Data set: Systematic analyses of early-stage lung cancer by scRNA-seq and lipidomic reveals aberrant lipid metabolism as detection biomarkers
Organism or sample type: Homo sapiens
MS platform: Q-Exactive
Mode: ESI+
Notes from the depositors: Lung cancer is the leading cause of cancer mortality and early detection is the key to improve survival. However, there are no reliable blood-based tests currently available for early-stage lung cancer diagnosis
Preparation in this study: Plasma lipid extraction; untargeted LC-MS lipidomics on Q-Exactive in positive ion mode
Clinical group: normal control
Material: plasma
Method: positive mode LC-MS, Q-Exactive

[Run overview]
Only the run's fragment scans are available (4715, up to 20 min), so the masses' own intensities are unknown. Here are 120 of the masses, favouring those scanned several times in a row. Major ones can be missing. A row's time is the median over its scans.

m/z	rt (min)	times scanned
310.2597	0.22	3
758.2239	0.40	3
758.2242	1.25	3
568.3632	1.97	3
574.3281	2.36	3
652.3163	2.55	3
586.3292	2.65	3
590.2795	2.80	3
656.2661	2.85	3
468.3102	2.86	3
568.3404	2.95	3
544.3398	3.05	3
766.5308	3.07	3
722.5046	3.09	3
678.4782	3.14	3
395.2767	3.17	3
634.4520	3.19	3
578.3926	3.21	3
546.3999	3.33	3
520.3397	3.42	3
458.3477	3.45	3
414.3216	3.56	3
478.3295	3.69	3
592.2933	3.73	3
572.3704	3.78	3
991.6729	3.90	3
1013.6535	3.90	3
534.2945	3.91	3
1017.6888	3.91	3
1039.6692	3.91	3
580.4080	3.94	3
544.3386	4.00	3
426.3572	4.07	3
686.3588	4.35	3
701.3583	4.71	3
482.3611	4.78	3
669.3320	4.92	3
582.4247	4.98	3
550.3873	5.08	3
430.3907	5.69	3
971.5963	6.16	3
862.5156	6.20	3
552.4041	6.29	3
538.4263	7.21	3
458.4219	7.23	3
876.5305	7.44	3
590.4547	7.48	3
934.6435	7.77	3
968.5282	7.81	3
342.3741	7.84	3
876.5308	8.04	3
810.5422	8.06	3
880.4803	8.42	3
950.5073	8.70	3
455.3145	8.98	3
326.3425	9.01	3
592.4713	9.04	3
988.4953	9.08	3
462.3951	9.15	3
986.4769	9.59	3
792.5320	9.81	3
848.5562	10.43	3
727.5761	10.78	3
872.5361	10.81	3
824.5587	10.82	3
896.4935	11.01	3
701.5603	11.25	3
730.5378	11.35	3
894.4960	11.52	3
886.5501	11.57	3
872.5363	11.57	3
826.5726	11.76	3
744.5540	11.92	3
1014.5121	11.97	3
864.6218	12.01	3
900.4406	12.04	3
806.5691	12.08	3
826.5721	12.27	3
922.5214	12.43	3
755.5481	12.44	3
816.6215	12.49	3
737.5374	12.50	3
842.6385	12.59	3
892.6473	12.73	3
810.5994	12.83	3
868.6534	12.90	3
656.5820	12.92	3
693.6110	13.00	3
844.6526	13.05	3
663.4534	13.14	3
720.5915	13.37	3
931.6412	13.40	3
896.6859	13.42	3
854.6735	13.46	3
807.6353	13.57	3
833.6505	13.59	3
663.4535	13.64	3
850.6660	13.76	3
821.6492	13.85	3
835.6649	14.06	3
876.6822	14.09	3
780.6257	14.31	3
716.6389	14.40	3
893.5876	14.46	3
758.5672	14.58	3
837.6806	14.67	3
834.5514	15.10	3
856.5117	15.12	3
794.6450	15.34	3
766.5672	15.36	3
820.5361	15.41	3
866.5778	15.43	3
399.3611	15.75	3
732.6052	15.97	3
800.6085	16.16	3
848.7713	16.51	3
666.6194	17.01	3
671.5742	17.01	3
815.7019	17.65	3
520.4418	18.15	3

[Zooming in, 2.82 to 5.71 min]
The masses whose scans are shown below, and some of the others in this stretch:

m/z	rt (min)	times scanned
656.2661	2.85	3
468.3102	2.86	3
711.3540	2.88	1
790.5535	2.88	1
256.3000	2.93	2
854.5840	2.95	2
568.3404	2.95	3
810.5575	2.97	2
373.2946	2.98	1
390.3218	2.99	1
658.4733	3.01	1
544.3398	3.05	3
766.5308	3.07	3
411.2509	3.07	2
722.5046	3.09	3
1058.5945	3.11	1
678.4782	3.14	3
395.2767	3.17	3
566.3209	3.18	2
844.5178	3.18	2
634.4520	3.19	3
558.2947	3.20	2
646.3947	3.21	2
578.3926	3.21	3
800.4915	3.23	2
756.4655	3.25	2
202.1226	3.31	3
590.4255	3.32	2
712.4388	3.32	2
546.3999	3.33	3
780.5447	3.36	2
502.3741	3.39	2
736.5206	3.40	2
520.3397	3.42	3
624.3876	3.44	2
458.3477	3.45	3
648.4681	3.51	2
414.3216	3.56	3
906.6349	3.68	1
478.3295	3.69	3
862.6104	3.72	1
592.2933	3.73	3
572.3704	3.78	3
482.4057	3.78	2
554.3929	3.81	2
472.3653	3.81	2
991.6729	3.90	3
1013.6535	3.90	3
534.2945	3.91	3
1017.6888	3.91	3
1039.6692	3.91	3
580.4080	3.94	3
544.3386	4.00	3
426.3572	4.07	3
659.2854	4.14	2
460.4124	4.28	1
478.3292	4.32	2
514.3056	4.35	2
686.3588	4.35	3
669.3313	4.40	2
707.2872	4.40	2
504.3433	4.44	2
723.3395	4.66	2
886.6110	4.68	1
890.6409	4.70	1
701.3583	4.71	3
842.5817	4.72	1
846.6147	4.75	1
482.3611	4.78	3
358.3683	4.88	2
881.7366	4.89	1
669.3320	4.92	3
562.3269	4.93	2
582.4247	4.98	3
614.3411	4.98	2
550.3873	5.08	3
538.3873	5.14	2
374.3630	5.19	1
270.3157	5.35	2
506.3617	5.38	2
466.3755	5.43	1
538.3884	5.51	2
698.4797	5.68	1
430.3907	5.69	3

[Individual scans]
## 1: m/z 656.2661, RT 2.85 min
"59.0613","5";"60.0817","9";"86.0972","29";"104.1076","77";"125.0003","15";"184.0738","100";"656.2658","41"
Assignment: Low-mass fragments fit 104.1076 C5H14NO+, 86.0972 C5H12N+, 60.0817 C3H10N+, 59.0613 C2H7N2+. Commonly read as 104.1076 (choline), though other structures fit.

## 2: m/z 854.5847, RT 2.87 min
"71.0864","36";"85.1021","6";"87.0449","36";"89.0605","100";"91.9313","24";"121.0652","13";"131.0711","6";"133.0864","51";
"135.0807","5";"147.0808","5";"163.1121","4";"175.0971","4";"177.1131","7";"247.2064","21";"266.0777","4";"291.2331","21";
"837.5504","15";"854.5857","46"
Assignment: Tentatively CCCCCCCCCc1ccc(OCCOCCOCCOCCOCCOCCOCCOCCOCCOCCOCCOCCOCCOCCO)cc1 or a related isomer (C43H80O15, [M+NH4]+). (p = 0.52).
Assigned peaks: 71.0864 = C5H11+ | 85.1021 = C6H13+ | 87.0449 = C4H7O2+ | 89.0605 = C4H9O2+ | 121.0652 = C8H9O+ | 131.0711 = C6H11O3+ | 133.0864 = C6H13O3+ | 135.0807 = C9H11O+ | 147.0808 = C10H11O+ | 163.1121 = C11H15O+ | 175.0971 = C8H15O4+ | 177.1131 = C8H17O4+ | 247.2064 = C17H27O+ | 291.2331 = C19H31O2+ | 854.5857 = C43H84NO15+ (precursor)
Structure candidates for C43H80O15 [M+NH4]+, most likely first: CCCCCCCCCc1ccc(OCCOCCOCCOCCOCCOCCOCCOCCOCCOCCOCCOCCOCCOCCO)cc1: 33% | CCC(C)CCC(CC)c1ccc(OCCOCCOCCOCCOCCOCCOCCOCCOCCOCCOCCOCCOCCOCCO)cc1: 6% | CCCCCCC(C)(C)c1ccc(OCCOCCOCCOCCOCCOCCOCCOCCOCCOCCOCCOCCOCCOCCO)cc1: 4% | not listed: 57%

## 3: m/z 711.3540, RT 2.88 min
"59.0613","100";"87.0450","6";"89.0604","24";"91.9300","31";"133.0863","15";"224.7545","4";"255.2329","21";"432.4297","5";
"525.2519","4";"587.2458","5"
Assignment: Low-mass fragments fit 89.0604 C4H9O2+, 87.0450 C4H7O2+, 59.0613 C2H7N2+. Commonly read as 89.0604 (polyethylene glycol unit), though other structures fit.

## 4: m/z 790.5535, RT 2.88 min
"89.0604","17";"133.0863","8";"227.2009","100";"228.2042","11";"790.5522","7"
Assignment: Likely CCCCCCCCCCCC(=O)OCCOCCOCCOCCOCCOCCOCCOCCOCCOCCOCCOCCOCCO or a close isomer (C38H76O15, [M+NH4]+). (p = 0.73). Likely class: Fatty Acyls.
Assigned peaks: 89.0604 = C4H9O2+ | 133.0863 = C6H13O3+ | 227.2009 = C14H27O2+ | 790.5522 = C38H80NO15+ (precursor)

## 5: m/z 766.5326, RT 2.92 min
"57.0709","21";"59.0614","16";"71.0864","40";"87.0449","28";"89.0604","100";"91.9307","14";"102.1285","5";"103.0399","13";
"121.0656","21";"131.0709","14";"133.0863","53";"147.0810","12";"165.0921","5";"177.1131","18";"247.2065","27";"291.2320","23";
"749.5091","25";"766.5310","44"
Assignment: Tentatively CCCCCCCCCc1ccc(OCCOCCOCCOCCOCCOCCOCCOCCOCCOCCOCCOCCO)cc1 or a related isomer (C39H72O13, [M+NH4]+). (p = 0.53). Likely class: Phenol ethers.
Assigned peaks: 57.0709 = C4H9+ | 71.0864 = C5H11+ | 87.0449 = C4H7O2+ | 89.0604 = C4H9O2+ | 103.0399 = C4H7O3+ | 121.0656 = C8H9O+ | 131.0709 = C6H11O3+ | 133.0863 = C6H13O3+ | 147.0810 = C10H11O+ | 165.0921 = C10H13O2+ | 177.1131 = C8H17O4+ | 247.2065 = C17H27O+ | 291.2320 = C19H31O2+ | 749.5091 = C39H73O13+ loss of NH3 | 766.5310 = C39H76NO13+ (precursor)
Structure candidates for C39H72O13 [M+NH4]+, most likely first: CCCCCCCCCc1ccc(OCCOCCOCCOCCOCCOCCOCCOCCOCCOCCOCCOCCO)cc1: 34% | CCCCCCC(C)(C)c1ccc(OCCOCCOCCOCCOCCOCCOCCOCCOCCOCCOCCOCCO)cc1: 10% | CCC(C)CCC(CC)c1ccc(OCCOCCOCCOCCOCCOCCOCCOCCOCCOCCOCCOCCO)cc1: 6% | CCCCC(CCCC)c1ccc(OCCOCCOCCOCCOCCOCCOCCOCCOCCOCCOCCOCCO)cc1: 3% | not listed: 47%

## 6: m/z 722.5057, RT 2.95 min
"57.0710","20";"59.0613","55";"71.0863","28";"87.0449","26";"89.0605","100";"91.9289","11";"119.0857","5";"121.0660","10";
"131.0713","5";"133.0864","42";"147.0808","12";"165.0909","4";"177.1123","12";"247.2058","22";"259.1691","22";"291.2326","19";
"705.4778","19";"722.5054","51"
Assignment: Tentatively CCCCCCCCCc1ccc(OCCOCCOCCOCCOCCOCCOCCOCCOCCOCCOCCO)cc1 or a related isomer (C37H68O12, [M+NH4]+). (p = 0.53). Likely class: Phenol ethers.
Assigned peaks: 57.0710 = C4H9+ | 71.0863 = C5H11+ | 87.0449 = C4H7O2+ | 89.0605 = C4H9O2+ | 119.0857 = C9H11+ | 121.0660 = C8H9O+ | 131.0713 = C6H11O3+ | 133.0864 = C6H13O3+ | 147.0808 = C10H11O+ | 165.0909 = C10H13O2+ | 177.1123 = C8H17O4+ | 247.2058 = C17H27O+ | 259.1691 = C17H23O2+ | 291.2326 = C19H31O2+ | 705.4778 = C37H69O12+ loss of NH3 | 722.5054 = C37H72NO12+ (precursor)
Structure candidates for C37H68O12 [M+NH4]+, most likely first: CCCCCCCCCc1ccc(OCCOCCOCCOCCOCCOCCOCCOCCOCCOCCOCCO)cc1: 35% | CCCCCCC(C)(C)c1ccc(OCCOCCOCCOCCOCCOCCOCCOCCOCCOCCOCCO)cc1: 11% | CCC(C)CCC(CC)c1ccc(OCCOCCOCCOCCOCCOCCOCCOCCOCCOCCOCCO)cc1: 7% | not listed: 47%

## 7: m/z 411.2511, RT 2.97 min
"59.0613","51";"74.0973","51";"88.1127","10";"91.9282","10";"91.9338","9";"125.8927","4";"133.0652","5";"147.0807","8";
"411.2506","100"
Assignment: Ion formula C21H40KO5+; adduct and structure open. This ion alone may not settle the call. Some main peaks are unassigned, so the spectrum may be mixed.

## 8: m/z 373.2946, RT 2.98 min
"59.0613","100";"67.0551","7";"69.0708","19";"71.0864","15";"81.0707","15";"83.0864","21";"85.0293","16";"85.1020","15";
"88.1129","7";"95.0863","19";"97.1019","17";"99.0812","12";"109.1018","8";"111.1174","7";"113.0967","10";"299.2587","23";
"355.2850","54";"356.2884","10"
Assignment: Ion formula C21H41O5+; adduct and structure open. (p = 1.00).
Assigned peaks: 67.0551 = C5H7+ | 69.0708 = C5H9+ | 71.0864 = C5H11+ | 81.0707 = C6H9+ | 83.0864 = C6H11+ | 85.0293 = C4H5O2+ | 85.1020 = C6H13+ | 95.0863 = C7H11+ | 97.1019 = C7H13+ | 99.0812 = C6H11O+ | 109.1018 = C8H13+ | 111.1174 = C8H15+ | 113.0967 = C7H13O+ | 299.2587 = C18H35O3+ loss of C3H6O2 | 355.2850 = C21H39O4+ loss of H2O

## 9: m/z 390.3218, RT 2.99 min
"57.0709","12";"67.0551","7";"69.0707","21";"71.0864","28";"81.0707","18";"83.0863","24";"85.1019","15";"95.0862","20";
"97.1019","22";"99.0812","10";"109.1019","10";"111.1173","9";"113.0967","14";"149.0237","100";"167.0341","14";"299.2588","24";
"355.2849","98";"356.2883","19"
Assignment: C21H44NO5+; most likely C21H40O5 as [M+NH4]+. No structure assigned. (p = 0.99).
Assigned peaks: 57.0709 = C4H9+ | 67.0551 = C5H7+ | 69.0707 = C5H9+ | 71.0864 = C5H11+ | 81.0707 = C6H9+ | 83.0863 = C6H11+ | 85.1019 = C6H13+ | 95.0862 = C7H11+ | 97.1019 = C7H13+ | 99.0812 = C6H11O+ | 109.1019 = C8H13+ | 111.1173 = C8H15+ | 113.0967 = C7H13O+ | 299.2588 = C18H35O3+ loss of C3H9NO2 | 355.2849 = C21H39O4+ loss of H2O + NH3

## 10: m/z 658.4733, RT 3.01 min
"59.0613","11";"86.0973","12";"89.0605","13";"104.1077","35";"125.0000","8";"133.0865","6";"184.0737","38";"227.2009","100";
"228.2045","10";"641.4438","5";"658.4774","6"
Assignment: Low-mass fragments fit 104.1077 C5H14NO+, 89.0605 C4H9O2+, 86.0973 C5H12N+, 59.0613 C2H7N2+. Commonly read as 104.1077 (choline), though other structures fit.

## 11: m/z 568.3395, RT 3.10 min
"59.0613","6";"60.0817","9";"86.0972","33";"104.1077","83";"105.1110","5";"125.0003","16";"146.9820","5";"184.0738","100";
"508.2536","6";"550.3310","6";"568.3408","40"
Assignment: Tentatively the lipid LPC 22:6 (C30H50NO7P, [M+H]+). (p = 0.55).
Assigned peaks: 60.0817 = C3H10N+ | 86.0972 = C5H12N+ | 104.1077 = C5H14NO+ | 125.0003 = C2H6O4P+ | 550.3310 = C30H49NO6P+ loss of H2O | 568.3408 = C30H51NO7P+ (precursor)

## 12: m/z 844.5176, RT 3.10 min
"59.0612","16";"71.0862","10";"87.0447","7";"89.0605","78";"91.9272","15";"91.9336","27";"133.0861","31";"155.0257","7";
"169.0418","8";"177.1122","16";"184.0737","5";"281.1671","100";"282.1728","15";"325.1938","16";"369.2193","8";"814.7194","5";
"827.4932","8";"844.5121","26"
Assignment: Low-mass fragments fit 89.0605 C4H9O2+, 87.0447 C4H7O2+, 71.0862 C5H11+, 59.0612 C2H7N2+. Commonly read as 89.0605 (polyethylene glycol unit), though other structures fit.

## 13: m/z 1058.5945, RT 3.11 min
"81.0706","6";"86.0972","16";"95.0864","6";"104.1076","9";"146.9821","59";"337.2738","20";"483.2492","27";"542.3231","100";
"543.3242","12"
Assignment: Low-mass fragments fit 104.1076 C5H14NO+, 95.0864 C7H11+, 86.0972 C5H12N+, 81.0706 C6H9+. Commonly read as 86.0972 (leucine or isoleucine immonium), though other structures fit.

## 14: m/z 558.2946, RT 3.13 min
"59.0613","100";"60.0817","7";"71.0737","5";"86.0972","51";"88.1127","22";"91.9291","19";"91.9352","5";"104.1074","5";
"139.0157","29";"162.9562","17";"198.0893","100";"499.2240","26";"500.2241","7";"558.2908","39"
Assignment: Tentative composition C26H50KNO7P+. This ion alone may not settle the call. (p = 0.51).
Assigned peaks: 60.0817 = C3H10N+ | 86.0972 = C5H12N+ | 88.1127 = C5H14N+ | 104.1074 = C5H14NO+ | 162.9562 = C2H5KO4P+ | 499.2240 = C23H41KO7P+ loss of C3H9N | 500.2241 = C22H40KNO7P+ loss of C4H10

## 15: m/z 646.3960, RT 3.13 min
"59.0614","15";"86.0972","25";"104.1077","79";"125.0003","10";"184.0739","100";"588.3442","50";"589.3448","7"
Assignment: Low-mass fragments fit 104.1077 C5H14NO+, 86.0972 C5H12N+, 59.0614 C2H7N2+. Commonly read as 104.1077 (choline), though other structures fit.

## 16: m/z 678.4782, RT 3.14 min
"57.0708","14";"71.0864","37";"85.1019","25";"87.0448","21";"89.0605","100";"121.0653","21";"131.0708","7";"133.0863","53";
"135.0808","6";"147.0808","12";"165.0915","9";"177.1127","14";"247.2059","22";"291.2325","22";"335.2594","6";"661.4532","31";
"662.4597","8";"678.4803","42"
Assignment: C35H68NO11+; most likely C35H64O11 as [M+NH4]+. No structure assigned. (p = 0.96). Likely class: Phenol ethers.
Assigned peaks: 57.0708 = C4H9+ | 71.0864 = C5H11+ | 85.1019 = C6H13+ | 87.0448 = C4H7O2+ | 89.0605 = C4H9O2+ | 121.0653 = C8H9O+ | 131.0708 = C6H11O3+ | 133.0863 = C6H13O3+ | 135.0808 = C9H11O+ | 147.0808 = C10H11O+ | 165.0915 = C10H13O2+ | 177.1127 = C8H17O4+ | 247.2059 = C17H27O+ | 291.2325 = C19H31O2+ | 335.2594 = C21H35O3+ | 661.4532 = C35H65O11+ loss of NH3 | 678.4803 = C35H68NO11+ (precursor)
Structure candidates for C35H64O11 [M+NH4]+, most likely first: CCCCCCCCCc1ccc(OCCOCCOCCOCCOCCOCCOCCOCCOCCOCCO)cc1: 29% | CCCCCCC(C)(C)c1ccc(OCCOCCOCCOCCOCCOCCOCCOCCOCCOCCO)cc1: 14% | CC(C)C(C)CC(C)(C)c1ccc(OCCOCCOCCOCCOCCOCCOCCOCCOCCOCCO)cc1: 6% | CC(C)CCCCCCc1ccc(OCCOCCOCCOCCOCCOCCOCCOCCOCCOCCO)cc1: 3% | not listed: 48%

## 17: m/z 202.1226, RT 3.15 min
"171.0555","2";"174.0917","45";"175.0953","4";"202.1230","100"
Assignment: Tentatively 6-ethoxy-2,4-dimethylquinoline, CCOc1ccc2nc(C)cc(C)c2c1 (C13H15NO, [M+H]+). (p = 0.66).
Assigned peaks: 174.0917 = C11H12NO+ loss of C2H4 | 202.1230 = C13H16NO+ (precursor)
Structure candidates for C13H15NO [M+H]+, most likely first: 6-ethoxy-2,4-dimethylquinoline, CCOc1ccc2nc(C)cc(C)c2c1: 66% | not listed: 34%

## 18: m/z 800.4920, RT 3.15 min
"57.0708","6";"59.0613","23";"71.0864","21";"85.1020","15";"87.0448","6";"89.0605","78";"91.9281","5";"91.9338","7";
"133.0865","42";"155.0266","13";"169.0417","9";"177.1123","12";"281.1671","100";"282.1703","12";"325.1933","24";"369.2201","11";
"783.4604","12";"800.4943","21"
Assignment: Low-mass fragments fit 89.0605 C4H9O2+, 87.0448 C4H7O2+, 85.1020 C6H13+, 71.0864 C5H11+, 59.0613 C2H7N2+, 57.0708 C4H9+. Commonly read as 89.0605 (polyethylene glycol unit), though other structures fit.

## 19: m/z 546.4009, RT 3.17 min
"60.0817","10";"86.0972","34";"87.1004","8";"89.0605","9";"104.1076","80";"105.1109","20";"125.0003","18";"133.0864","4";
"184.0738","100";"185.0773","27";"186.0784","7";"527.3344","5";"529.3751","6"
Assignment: Low-mass fragments fit 104.1076 C5H14NO+, 89.0605 C4H9O2+, 86.0972 C5H12N+, 60.0817 C3H10N+. Commonly read as 104.1076 (choline), though other structures fit.

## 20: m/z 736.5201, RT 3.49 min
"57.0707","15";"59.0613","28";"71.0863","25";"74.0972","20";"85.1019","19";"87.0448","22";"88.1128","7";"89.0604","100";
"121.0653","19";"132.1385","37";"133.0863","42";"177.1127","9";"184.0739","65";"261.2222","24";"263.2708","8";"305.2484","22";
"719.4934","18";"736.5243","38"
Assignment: Neutral losses: NH3 to 719.4934. Low-mass fragments fit 132.1385 C7H18NO+, 89.0604 C4H9O2+, 88.1128 C5H14N+, 87.0448 C4H7O2+, 85.1019 C6H13+, 74.0972 C4H12N+, 71.0863 C5H11+, 59.0613 C2H7N2+, 57.0707 C4H9+. Commonly read as 89.0604 (polyethylene glycol unit), though other structures fit.

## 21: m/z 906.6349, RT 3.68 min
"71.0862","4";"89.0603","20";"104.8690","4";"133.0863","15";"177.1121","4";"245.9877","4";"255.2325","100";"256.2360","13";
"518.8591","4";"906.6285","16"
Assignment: Likely CCCCCCCCCCCCCC(=O)OCCOCCOCCOCCOCCOCCOCCOCCOCCOCCOCCOCCOCCOCCOCCO or a close isomer (C44H88O17, [M+NH4]+). (p = 0.76). Likely class: Fatty Acyls.
Assigned peaks: 71.0862 = C5H11+ | 89.0603 = C4H9O2+ | 133.0863 = C6H13O3+ | 177.1121 = C8H17O4+ | 245.9877 = C7H4NO9+ | 255.2325 = C16H31O2+

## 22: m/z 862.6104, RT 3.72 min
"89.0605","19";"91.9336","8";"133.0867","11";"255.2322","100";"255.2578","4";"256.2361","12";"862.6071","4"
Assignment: Likely CCCCCCCCCCCCCC(=O)OCCOCCOCCOCCOCCOCCOCCOCCOCCOCCOCCOCCOCCOCCO or a close isomer (C42H84O16, [M+NH4]+). (p = 0.76). Likely class: Fatty Acyls.
Assigned peaks: 89.0605 = C4H9O2+ | 133.0867 = C6H13O3+ | 255.2322 = C16H31O2+ | 862.6071 = C42H88NO16+ (precursor)

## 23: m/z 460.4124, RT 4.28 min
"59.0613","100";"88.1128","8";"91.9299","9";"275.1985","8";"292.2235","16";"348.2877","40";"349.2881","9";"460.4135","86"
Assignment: Low-mass fragments fit 88.1128 C5H14N+, 59.0613 C2H7N2+.

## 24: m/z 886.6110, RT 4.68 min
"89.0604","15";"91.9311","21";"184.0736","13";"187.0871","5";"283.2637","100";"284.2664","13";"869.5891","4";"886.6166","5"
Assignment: Tentatively Bis[2-(2-butoxyethoxy)ethyl] hexandioate, CCCCOCCOCCOC(=O)CCCCC(=O)OCCOCCOCCCC (C22H42O8, [2M+NH4]+). This ion alone may not settle the call. (p = 0.63).
Assigned peaks: 89.0604 = C4H9O2+ | 283.2637 = C18H35O2+ | 869.5891 = C44H85O16+ loss of NH3 | 886.6166 = C44H88NO16+ (precursor)

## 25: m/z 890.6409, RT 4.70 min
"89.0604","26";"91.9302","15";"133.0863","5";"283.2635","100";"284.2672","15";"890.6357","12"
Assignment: Likely CCCCCCCCCCCCCCCC(=O)OCCOCCOCCOCCOCCOCCOCCOCCOCCOCCOCCOCCOCCOCCO or a close isomer (C44H88O16, [M+NH4]+). (p = 0.72).
Assigned peaks: 89.0604 = C4H9O2+ | 133.0863 = C6H13O3+ | 283.2635 = C18H35O2+ | 890.6357 = C44H92NO16+ (precursor)

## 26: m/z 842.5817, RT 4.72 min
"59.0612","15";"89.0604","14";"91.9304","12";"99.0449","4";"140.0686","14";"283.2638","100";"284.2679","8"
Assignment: Low-mass fragments fit 89.0604 C4H9O2+, 59.0612 C2H7N2+.

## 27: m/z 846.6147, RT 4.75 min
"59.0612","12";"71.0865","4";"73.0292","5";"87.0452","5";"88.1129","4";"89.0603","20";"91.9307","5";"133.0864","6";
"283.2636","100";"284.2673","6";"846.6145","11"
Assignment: Likely CCCCCCCCCCCCCCCC(=O)OCCOCCOCCOCCOCCOCCOCCOCCOCCOCCOCCOCCOCCO or a close isomer (C42H84O15, [M+NH4]+). (p = 0.72).
Assigned peaks: 71.0865 = C5H11+ | 73.0292 = C3H5O2+ | 87.0452 = C4H7O2+ | 89.0603 = C4H9O2+ | 133.0864 = C6H13O3+ | 283.2636 = C18H35O2+ | 846.6145 = C42H88NO15+ (precursor)

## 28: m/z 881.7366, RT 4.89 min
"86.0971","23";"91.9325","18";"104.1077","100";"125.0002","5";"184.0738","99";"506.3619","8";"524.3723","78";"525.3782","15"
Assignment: Low-mass fragments fit 104.1077 C5H14NO+, 86.0971 C5H12N+. Commonly read as 104.1077 (choline), though other structures fit.

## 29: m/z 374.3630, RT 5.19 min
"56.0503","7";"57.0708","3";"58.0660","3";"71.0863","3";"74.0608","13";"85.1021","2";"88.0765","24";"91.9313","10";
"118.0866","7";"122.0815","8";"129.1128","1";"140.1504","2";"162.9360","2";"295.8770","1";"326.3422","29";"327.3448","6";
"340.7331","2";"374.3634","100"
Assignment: Tentatively N,N-bis(2-hydroxyethyl)octadecan-1-amine oxide, CCCCCCCCCCCCCCCCCC[N+]([O-])(CCO)CCO or a related isomer (C22H47NO3, [M+H]+). (p = 0.58).
Assigned peaks: 56.0503 = C3H6N+ | 57.0708 = C4H9+ | 58.0660 = C3H8N+ | 71.0863 = C5H11+ | 74.0608 = C3H8NO+ | 85.1021 = C6H13+ | 88.0765 = C4H10NO+ | 118.0866 = C5H12NO2+ | 122.0815 = C4H12NO3+ | 326.3422 = C21H44NO+ loss of CH4O2 | 374.3634 = C22H48NO3+ (precursor)

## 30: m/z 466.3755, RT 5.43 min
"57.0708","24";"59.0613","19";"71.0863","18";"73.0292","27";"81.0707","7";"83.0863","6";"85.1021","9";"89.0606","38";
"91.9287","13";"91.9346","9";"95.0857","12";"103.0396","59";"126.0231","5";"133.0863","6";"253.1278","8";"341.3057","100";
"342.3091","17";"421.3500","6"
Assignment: Candidate ion formulas, none certain: C24H52NO7+, score 0.32. Low-mass fragments fit 103.0396 C4H7O3+, 89.0606 C4H9O2+, 85.1021 C6H13+, 83.0863 C6H11+, 81.0707 C6H9+, 73.0292 C3H5O2+, 71.0863 C5H11+, 59.0613 C2H7N2+, 57.0708 C4H9+. Commonly read as 89.0606 (polyethylene glycol unit), though other structures fit.

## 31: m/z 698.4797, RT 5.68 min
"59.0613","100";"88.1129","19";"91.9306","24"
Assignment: Low-mass fragments fit 88.1129 C5H14N+, 59.0613 C2H7N2+.

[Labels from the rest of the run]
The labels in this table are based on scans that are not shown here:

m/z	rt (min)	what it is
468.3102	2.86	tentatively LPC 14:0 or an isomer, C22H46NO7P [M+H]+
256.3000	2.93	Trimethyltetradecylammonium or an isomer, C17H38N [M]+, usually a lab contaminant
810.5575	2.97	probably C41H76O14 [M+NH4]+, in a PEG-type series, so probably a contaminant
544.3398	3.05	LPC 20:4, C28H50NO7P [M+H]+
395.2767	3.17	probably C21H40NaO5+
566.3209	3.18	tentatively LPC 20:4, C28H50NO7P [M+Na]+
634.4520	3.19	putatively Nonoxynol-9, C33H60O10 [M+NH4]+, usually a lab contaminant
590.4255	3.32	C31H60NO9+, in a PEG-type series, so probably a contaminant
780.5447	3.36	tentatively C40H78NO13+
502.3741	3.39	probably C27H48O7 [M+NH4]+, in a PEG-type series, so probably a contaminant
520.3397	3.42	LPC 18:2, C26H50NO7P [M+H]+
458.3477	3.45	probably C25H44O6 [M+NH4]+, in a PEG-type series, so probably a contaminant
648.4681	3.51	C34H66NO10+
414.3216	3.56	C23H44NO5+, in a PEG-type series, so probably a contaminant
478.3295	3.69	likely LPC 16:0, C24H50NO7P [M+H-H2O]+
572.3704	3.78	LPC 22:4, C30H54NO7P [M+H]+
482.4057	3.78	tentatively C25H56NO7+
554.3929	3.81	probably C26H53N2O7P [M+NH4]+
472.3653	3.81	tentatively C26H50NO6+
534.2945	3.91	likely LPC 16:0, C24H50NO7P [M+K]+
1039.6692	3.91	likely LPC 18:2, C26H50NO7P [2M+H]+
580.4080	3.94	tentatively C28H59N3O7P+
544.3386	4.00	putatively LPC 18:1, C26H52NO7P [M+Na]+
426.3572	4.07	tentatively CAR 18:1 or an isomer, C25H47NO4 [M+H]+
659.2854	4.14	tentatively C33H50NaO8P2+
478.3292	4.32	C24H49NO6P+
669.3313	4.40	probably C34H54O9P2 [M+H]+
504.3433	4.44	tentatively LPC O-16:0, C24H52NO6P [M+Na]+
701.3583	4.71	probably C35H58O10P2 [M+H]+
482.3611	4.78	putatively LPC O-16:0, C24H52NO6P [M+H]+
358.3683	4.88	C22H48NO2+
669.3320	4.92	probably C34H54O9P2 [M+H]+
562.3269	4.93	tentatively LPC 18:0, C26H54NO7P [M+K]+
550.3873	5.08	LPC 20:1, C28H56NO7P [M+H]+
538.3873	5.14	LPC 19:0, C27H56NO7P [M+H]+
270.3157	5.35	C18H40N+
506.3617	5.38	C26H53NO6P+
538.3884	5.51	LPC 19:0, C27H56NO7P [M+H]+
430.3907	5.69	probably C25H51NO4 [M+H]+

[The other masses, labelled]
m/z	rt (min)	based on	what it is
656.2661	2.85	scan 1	not assigned
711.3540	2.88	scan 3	not assigned
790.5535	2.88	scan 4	likely CCCCCCCCCCCC(=O)OCCOCCOCCOCCOCCOCCOCCOCCOCCOCCOCCOCCOCCO or an isomer, C38H76O15 [M+NH4]+, usually a lab contaminant
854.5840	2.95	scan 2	tentatively CCCCCCCCCc1ccc(OCCOCCOCCOCCOCCOCCOCCOCCOCCOCCOCCOCCOCCOCCO)cc1 or an isomer, C43H80O15 [M+NH4]+, usually a lab contaminant
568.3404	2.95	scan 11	tentatively LPC 22:6, C30H50NO7P [M+H]+
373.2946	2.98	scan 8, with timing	probably [M+H]+ of the molecule that gives 390.3218 (C21H40O5)
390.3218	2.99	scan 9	probably C21H40O5 [M+NH4]+
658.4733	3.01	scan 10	not assigned
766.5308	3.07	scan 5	tentatively CCCCCCCCCc1ccc(OCCOCCOCCOCCOCCOCCOCCOCCOCCOCCOCCOCCO)cc1 or an isomer, C39H72O13 [M+NH4]+, usually a lab contaminant
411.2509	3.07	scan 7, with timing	probably [M+K]+ of the molecule that gives 390.3218 (C21H40O5)
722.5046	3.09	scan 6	tentatively CCCCCCCCCc1ccc(OCCOCCOCCOCCOCCOCCOCCOCCOCCOCCOCCO)cc1 or an isomer, C37H68O12 [M+NH4]+, usually a lab contaminant
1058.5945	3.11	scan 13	not assigned
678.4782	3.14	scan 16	probably C35H64O11 [M+NH4]+, in a PEG-type series, so probably a contaminant
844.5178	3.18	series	probably an ethoxylated polymer, in a series 44.026 Da apart in neutral mass
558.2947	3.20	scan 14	tentatively C26H50KNO7P+
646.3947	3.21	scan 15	not assigned
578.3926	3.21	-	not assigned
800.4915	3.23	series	probably an ethoxylated polymer, in a series 44.026 Da apart in neutral mass
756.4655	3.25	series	probably an ethoxylated polymer, in a series 44.026 Da apart in neutral mass
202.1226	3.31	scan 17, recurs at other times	tentatively 6-ethoxy-2,4-dimethylquinoline, C13H15NO [M+H]+ (perhaps background, or a peak's tail)
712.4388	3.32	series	probably an ethoxylated polymer, in a series 44.026 Da apart in neutral mass
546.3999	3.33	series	probably an ethoxylated polymer, in a series 44.026 Da apart in neutral mass
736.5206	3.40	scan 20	not assigned
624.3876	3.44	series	probably an ethoxylated polymer, in a series 44.026 Da apart in neutral mass
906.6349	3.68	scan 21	likely CCCCCCCCCCCCCC(=O)OCCOCCOCCOCCOCCOCCOCCOCCOCCOCCOCCOCCOCCOCCOCCO or an isomer, C44H88O17 [M+NH4]+, usually a lab contaminant
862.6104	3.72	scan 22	likely CCCCCCCCCCCCCC(=O)OCCOCCOCCOCCOCCOCCOCCOCCOCCOCCOCCOCCOCCOCCO or an isomer, C42H84O16 [M+NH4]+, usually a lab contaminant
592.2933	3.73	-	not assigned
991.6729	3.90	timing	probably [2M+H]+ of the molecule that gives 534.2945 (likely LPC 16:0)
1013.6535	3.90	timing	probably [2M+Na]+ of the molecule that gives 534.2945 (likely LPC 16:0)
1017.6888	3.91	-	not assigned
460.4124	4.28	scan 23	not assigned
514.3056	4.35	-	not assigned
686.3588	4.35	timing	probably [M+NH4]+ of the molecule that gives 669.3313 (C34H54O9P2)
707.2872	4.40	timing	probably [M+K]+ of the molecule that gives 669.3313 (C34H54O9P2)
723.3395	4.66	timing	probably [M+Na]+ of the molecule that gives 701.3583 (C35H58O10P2)
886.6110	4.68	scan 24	tentatively Bis[2-(2-butoxyethoxy)ethyl] hexandioate, C22H42O8 [2M+NH4]+, usually a lab contaminant
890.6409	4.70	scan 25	likely CCCCCCCCCCCCCCCC(=O)OCCOCCOCCOCCOCCOCCOCCOCCOCCOCCOCCOCCOCCOCCO or an isomer, C44H88O16 [M+NH4]+, usually a lab contaminant
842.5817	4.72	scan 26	not assigned
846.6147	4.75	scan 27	likely CCCCCCCCCCCCCCCC(=O)OCCOCCOCCOCCOCCOCCOCCOCCOCCOCCOCCOCCOCCO or an isomer, C42H84O15 [M+NH4]+, usually a lab contaminant
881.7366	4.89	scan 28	not assigned
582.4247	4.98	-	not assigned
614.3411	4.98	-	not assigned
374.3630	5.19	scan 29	tentatively N,N-bis(2-hydroxyethyl)octadecan-1-amine oxide or an isomer, C22H47NO3 [M+H]+, usually a lab contaminant
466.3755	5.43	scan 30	not assigned
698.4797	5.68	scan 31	not assigned

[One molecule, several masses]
- At 2.99 min, 3 masses probably come from one molecule, C21H40O5: 390.3218 [M+NH4]+, 373.2946 [M+H]+ and 411.2509 [M+K]+.
- At 3.91 min, 3 masses probably come from one molecule, likely LPC 16:0 (C24H50NO7P): 534.2945 [M+K]+, 991.6729 [2M+H]+ and 1013.6535 [2M+Na]+.
- At 4.40 min, 3 masses probably come from one molecule, C34H54O9P2: 669.3313 [M+H]+, 686.3588 [M+NH4]+ and 707.2872 [M+K]+.
- At 4.71 min, 2 masses probably come from one molecule, C35H58O10P2: 701.3583 [M+H]+ and 723.3395 [M+Na]+.